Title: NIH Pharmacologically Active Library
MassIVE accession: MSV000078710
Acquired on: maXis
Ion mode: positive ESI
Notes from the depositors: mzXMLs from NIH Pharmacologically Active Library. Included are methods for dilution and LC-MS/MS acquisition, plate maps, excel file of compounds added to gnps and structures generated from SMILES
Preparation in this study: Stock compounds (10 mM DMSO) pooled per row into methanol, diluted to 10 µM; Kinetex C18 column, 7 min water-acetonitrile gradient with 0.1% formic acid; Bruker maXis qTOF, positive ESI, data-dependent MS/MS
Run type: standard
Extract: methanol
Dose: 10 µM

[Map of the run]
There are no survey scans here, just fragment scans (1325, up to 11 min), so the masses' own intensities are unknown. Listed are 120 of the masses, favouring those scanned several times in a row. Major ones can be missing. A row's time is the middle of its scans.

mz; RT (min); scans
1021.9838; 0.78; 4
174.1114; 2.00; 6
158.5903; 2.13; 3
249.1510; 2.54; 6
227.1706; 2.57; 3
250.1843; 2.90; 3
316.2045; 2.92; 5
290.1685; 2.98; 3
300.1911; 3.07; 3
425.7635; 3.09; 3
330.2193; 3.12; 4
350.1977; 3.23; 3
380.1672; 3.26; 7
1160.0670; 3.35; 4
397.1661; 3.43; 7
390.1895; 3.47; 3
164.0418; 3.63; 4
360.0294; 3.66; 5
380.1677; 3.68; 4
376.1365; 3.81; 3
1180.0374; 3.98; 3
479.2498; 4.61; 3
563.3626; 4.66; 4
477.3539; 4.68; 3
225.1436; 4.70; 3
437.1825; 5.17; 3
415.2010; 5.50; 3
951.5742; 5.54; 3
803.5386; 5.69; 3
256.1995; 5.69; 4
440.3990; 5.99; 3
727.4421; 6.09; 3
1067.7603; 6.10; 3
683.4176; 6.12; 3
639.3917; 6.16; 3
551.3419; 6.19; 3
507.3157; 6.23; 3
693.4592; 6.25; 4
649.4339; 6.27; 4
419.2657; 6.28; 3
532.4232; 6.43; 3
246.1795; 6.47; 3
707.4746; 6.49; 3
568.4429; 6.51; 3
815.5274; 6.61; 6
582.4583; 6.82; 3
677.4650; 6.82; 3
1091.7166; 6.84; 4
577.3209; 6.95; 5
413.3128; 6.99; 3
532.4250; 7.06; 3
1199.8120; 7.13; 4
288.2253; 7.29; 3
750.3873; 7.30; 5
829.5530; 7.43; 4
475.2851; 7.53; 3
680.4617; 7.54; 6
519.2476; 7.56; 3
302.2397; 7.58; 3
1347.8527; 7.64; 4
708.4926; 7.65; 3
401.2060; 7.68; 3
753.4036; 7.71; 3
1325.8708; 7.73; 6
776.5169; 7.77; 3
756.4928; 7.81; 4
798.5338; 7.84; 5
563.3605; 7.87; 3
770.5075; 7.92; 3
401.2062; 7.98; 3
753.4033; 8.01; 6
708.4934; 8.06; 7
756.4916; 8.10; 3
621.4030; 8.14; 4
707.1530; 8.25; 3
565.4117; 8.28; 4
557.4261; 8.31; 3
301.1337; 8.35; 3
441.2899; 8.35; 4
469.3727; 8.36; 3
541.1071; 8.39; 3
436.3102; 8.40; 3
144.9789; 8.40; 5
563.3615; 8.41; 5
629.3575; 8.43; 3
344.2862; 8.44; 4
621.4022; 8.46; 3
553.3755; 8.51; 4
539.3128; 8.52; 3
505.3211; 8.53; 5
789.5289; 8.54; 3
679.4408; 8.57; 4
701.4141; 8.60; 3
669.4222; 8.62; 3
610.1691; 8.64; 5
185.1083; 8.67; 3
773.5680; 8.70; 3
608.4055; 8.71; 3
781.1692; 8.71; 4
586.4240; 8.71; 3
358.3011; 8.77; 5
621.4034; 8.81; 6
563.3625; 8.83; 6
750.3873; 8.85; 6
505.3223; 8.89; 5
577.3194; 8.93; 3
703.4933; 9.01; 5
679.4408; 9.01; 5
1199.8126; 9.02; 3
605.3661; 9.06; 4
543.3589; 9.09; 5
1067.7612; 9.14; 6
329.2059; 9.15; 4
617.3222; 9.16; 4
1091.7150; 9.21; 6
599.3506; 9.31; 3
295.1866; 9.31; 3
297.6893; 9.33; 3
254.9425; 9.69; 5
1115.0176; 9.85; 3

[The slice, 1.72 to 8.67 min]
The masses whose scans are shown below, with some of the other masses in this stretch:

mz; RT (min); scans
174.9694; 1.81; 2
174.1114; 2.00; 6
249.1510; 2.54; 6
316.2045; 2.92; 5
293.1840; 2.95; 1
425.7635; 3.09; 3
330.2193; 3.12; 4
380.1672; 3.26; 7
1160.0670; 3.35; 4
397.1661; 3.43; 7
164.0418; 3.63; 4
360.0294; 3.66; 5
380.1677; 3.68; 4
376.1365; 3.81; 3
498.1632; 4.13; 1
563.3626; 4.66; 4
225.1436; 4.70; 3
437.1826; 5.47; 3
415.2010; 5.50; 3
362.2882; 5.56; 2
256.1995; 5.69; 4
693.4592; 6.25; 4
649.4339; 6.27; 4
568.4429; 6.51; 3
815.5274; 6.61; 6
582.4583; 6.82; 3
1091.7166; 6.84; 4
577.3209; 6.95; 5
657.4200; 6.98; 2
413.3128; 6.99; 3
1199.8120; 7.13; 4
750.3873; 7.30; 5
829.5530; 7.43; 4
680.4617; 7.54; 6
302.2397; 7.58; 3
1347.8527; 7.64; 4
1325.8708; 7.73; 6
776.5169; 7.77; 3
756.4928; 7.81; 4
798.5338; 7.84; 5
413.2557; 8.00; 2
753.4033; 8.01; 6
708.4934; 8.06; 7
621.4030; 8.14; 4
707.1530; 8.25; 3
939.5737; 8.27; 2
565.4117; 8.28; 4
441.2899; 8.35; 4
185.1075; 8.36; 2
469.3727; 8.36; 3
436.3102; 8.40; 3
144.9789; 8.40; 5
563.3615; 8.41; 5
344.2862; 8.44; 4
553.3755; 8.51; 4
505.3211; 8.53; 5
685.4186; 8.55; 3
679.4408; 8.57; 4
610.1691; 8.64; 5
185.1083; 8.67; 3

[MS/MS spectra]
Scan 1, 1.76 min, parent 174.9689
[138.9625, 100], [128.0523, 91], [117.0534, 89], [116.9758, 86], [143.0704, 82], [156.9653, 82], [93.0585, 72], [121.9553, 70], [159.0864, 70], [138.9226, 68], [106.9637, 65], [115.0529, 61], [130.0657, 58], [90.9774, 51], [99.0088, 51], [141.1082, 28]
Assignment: Likely inorganic or metal-containing ion. A better scan would help confirm this.

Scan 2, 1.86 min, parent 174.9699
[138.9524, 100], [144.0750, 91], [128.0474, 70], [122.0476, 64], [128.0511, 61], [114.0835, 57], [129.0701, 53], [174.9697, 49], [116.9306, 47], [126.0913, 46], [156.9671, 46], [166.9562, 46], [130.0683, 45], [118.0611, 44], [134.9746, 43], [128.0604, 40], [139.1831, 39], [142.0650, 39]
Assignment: Likely inorganic or metal-containing ion. A better scan would help confirm this.

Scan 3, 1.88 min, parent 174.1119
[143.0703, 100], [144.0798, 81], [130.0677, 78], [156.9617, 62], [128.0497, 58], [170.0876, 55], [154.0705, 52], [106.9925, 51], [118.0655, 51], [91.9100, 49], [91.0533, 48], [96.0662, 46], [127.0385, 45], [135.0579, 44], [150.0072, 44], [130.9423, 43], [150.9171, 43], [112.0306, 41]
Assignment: Ion formula probably C8H16NO3+. Much of the strong signal is not assigned to this ion.

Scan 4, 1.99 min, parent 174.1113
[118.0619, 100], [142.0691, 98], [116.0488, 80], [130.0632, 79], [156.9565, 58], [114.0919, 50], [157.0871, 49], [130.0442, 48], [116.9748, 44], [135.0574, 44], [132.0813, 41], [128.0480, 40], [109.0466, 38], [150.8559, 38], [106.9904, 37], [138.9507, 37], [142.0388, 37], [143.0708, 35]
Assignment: Ion formula probably C8H16NO3+. Much of the strong signal is not assigned to this ion.

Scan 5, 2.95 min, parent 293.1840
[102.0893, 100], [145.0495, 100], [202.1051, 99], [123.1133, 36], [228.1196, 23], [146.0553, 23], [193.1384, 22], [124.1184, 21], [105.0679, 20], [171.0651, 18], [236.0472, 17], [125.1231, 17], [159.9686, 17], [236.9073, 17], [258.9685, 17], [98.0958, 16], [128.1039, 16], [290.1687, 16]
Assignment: Ion formula probably C16H25N2O3+. A better scan would help confirm this. Much of the strong signal is not assigned to this ion.

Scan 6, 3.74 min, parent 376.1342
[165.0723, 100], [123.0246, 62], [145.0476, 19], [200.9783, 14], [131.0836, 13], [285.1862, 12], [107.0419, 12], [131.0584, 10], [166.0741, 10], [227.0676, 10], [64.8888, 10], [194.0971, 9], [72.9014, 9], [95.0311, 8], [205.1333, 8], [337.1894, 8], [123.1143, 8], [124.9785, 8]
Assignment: [M+H]+ of C18H21N3O4S; best candidate, uncertain: Cc1onc(-c2ccccc2)c1C(=O)NCC1NC(C(=O)O)C(C)(C)S1. A better scan would help confirm this.
Peak assignments:
  123.0246 = C7H7S+
  124.9785 = C4HN2OS+
  131.0584 = C8H7N2+
  131.0836 = C10H11+
  165.0723 = C10H13S+
  205.1333 = C12H17N2O+ (loss of C6H5NO3S)
  227.0676 = C14H11O3+ (loss of C4H11N3OS)
Ranked candidates for C18H21N3O4S [M+H]+:
  Cc1onc(-c2ccccc2)c1C(=O)NCC1NC(C(=O)O)C(C)(C)S1: 65%
  none of these: 35%

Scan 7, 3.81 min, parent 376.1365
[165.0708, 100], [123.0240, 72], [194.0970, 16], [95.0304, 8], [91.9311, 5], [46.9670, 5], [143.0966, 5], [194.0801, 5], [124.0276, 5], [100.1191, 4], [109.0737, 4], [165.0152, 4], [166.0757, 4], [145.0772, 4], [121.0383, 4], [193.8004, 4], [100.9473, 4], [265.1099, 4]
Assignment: [M+H]+ of C18H21N3O4S; best candidate, uncertain: Cc1onc(-c2ccccc2)c1C(=O)NCC1NC(C(=O)O)C(C)(C)S1. A better scan would help confirm this.
Peak assignments:
  194.0801 = C10H12NO3+ (loss of C8H10N2OS)
Ranked candidates for C18H21N3O4S [M+H]+:
  Cc1onc(-c2ccccc2)c1C(=O)NCC1NC(C(=O)O)C(C)(C)S1: 64%
  none of these: 36%

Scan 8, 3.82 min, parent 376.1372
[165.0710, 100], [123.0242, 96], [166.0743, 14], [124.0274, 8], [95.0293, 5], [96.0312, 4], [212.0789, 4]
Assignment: Ion formula C20H26NO2S2+; adduct and structure open. A better scan would help confirm this.

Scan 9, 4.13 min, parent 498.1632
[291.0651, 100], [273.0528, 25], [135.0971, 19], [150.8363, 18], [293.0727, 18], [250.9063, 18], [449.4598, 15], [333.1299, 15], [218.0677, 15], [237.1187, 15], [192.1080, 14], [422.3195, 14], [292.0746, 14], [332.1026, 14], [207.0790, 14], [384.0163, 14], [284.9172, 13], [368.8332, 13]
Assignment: Ion formula probably C29H30ClKNO2+. This ion alone may not settle the call.
Peak assignments:
  218.0677 = C8H18ClKNO+
  292.0746 = C16H15KNO2+
  332.1026 = C19H19KNO2+ (loss of C10H11Cl)
  384.0163 = C21H12ClKNO2+ (loss of C8H18)

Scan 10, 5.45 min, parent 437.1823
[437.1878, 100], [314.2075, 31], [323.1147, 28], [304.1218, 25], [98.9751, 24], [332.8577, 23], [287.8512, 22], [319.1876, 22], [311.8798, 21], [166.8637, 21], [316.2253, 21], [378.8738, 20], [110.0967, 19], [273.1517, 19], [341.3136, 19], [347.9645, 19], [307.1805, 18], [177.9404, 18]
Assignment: Ion formula probably C26H26N2NaO3+. This ion alone may not settle the call. Much of the strong signal is not assigned to this ion.

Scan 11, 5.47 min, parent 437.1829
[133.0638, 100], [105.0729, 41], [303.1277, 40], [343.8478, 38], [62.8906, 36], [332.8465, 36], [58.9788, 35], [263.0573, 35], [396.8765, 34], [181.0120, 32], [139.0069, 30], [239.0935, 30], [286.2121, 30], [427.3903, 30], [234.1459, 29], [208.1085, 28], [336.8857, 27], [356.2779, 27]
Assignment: Ion formula probably C26H26N2NaO3+. This ion alone may not settle the call.

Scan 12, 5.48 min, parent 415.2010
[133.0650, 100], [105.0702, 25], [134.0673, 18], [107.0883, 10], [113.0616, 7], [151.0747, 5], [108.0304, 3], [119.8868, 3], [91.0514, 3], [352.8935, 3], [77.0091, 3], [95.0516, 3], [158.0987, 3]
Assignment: Ion formula probably C26H27N2O3+. A better scan would help confirm this.
Peak assignments:
  105.0702 = C8H9+
  133.0650 = C9H9O+
  151.0747 = C9H11O2+

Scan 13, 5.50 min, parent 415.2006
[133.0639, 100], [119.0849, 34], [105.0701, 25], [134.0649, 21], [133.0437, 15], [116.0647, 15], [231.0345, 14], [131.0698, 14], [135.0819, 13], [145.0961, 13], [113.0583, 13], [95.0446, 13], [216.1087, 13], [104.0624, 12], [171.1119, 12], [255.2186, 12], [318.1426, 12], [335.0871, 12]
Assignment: Ion formula probably C26H27N2O3+. A better scan would help confirm this.
Peak assignments:
  105.0701 = C8H9+
  113.0583 = C6H9O2+
  119.0849 = C9H11+
  131.0698 = C6H11O3+
  133.0639 = C9H9O+
  135.0819 = C9H11O+
  145.0961 = C6H13N2O2+
  171.1119 = C8H15N2O2+

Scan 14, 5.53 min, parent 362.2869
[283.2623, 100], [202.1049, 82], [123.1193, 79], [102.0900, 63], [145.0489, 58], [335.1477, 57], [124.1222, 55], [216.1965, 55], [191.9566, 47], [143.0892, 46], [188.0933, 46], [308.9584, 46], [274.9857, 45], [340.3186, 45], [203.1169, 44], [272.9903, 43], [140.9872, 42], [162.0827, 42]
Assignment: Ion formula probably C19H40NO5+. A better scan would help confirm this. Much of the strong signal is not assigned to this ion.

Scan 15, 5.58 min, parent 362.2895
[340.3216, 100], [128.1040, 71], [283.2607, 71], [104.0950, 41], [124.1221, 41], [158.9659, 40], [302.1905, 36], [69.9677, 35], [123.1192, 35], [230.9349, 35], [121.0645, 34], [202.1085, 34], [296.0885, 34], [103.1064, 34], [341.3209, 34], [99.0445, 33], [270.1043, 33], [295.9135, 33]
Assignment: Ion formula probably C19H40NO5+. A better scan would help confirm this. Much of the strong signal is not assigned to this ion.

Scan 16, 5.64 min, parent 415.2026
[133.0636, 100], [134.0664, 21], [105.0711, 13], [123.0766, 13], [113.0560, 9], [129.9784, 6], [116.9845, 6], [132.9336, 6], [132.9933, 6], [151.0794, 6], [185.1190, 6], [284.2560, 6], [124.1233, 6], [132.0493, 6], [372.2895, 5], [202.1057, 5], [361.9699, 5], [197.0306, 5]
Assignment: Ion formula probably C26H27N2O3+. A better scan would help confirm this.
Peak assignments:
  105.0711 = C8H9+
  123.0766 = C3H11N2O3+
  133.0636 = C9H9O+

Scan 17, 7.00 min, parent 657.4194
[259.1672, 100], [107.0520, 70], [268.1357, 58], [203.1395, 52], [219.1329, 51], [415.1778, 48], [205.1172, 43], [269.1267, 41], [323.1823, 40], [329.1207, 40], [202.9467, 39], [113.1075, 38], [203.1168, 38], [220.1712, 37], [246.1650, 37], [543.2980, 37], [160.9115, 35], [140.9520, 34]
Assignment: Ion formula probably C31H57N6O9+. The call may need more than this one scan.
Peak assignments:
  113.1075 = C6H13N2+
  203.1168 = C12H15N2O+
  203.1395 = C9H19N2O3+
  220.1712 = C14H22NO+
  268.1357 = C10H22NO7+
  415.1778 = C17H27N4O8+
  543.2980 = C25H43N4O9+ (loss of C6H14N2)

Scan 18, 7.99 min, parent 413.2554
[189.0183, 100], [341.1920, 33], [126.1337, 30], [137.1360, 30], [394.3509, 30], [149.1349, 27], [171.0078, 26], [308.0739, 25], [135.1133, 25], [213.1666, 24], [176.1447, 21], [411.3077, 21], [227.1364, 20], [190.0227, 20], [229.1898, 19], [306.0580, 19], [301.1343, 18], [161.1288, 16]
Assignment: Ion formula probably C22H37O7+. The call may need more than this one scan. Much of the strong signal is not assigned to this ion.

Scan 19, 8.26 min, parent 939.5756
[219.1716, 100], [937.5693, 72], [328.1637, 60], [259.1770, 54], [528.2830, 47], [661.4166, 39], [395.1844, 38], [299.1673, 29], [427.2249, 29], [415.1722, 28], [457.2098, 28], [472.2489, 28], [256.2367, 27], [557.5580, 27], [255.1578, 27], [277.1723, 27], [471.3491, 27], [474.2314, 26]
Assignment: Ion formula probably C56H86NaO6P2+. This ion alone may not settle the call.

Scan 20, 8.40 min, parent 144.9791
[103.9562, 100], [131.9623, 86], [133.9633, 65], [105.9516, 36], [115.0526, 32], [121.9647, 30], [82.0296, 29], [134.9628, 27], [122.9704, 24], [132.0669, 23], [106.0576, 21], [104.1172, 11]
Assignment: Likely inorganic or metal-containing ion. A better scan would help confirm this.

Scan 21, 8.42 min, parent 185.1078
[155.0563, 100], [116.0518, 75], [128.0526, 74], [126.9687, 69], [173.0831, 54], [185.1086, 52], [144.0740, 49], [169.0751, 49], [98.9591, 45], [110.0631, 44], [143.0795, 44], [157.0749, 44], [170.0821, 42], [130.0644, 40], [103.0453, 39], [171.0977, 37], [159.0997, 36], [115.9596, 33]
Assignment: Ion formula probably C12H13N2+. A better scan would help confirm this. Much of the strong signal is not assigned to this ion.

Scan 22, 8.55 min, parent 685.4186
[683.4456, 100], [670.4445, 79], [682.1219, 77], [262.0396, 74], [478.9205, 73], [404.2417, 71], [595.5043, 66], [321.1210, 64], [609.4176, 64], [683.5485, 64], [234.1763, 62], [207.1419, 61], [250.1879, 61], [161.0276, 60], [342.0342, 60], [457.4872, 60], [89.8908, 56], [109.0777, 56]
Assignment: Ion formula probably C42H63KO3P+. This ion alone may not settle the call.

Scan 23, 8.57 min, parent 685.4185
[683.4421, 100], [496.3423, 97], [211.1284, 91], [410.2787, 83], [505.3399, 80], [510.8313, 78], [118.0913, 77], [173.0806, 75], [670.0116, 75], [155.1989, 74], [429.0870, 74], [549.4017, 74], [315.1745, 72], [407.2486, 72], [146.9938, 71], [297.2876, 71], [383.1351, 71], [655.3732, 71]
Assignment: Ion formula probably C42H63KO3P+. This ion alone may not settle the call.

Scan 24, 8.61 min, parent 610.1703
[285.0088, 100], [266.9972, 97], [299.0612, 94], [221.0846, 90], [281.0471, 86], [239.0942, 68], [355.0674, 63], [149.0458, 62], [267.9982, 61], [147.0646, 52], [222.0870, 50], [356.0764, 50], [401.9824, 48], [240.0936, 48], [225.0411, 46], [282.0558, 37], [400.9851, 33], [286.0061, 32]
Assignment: Likely siloxane background ion. A better scan would help confirm this.

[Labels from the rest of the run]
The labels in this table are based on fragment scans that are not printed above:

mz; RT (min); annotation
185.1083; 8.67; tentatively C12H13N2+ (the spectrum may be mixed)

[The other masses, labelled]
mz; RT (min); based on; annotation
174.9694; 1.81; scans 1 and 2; probably an inorganic or metal-containing ion
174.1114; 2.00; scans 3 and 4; tentatively C8H16NO3+ (the spectrum may be mixed)
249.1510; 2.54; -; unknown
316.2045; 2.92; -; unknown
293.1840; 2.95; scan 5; tentatively C16H25N2O3+ (the spectrum may be mixed)
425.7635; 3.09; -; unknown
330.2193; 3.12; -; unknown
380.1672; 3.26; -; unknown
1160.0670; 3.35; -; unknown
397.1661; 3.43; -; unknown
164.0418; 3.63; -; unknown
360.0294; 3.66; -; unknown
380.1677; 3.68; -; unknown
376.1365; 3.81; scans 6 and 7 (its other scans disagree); tentatively Cc1onc(-c2ccccc2)c1C(=O)NCC1NC(C(=O)O)C(C)(C)S1, C18H21N3O4S [M+H]+
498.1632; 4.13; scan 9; tentatively C29H30ClKNO2+
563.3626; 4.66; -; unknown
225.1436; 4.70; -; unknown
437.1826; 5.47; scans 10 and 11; tentatively C26H26N2NaO3+ (the spectrum may be mixed)
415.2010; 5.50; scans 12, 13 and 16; tentatively C26H27N2O3+
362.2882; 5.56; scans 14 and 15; tentatively C19H40NO5+ (the spectrum may be mixed)
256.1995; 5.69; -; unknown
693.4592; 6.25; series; probably an ethoxylated polymer, in a series with steps of C2H4O
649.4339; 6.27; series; probably an ethoxylated polymer, in a series with steps of C2H4O
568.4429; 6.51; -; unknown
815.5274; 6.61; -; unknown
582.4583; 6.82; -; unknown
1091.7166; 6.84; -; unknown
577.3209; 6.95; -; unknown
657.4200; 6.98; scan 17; tentatively C31H57N6O9+
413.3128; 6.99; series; probably an ethoxylated polymer, in a series with steps of C2H4O
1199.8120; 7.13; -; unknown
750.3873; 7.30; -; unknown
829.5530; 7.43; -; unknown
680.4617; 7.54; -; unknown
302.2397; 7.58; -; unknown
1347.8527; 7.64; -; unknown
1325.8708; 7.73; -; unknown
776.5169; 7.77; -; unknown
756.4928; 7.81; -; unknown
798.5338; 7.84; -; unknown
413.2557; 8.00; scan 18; tentatively C22H37O7+ (the spectrum may be mixed)
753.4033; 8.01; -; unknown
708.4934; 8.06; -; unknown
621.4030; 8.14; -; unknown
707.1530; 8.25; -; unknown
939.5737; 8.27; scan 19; tentatively C56H86NaO6P2+
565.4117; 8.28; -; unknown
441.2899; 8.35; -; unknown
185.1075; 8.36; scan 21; tentatively C12H13N2+ (the spectrum may be mixed)
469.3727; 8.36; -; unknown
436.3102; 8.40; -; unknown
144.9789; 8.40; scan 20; probably an inorganic or metal-containing ion
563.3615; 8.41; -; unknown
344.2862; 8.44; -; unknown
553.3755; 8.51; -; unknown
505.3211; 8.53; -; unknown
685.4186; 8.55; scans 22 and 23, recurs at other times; tentatively C42H63KO3P+ (perhaps background, or a peak's tail)
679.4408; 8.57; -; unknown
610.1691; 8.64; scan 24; probably a siloxane background ion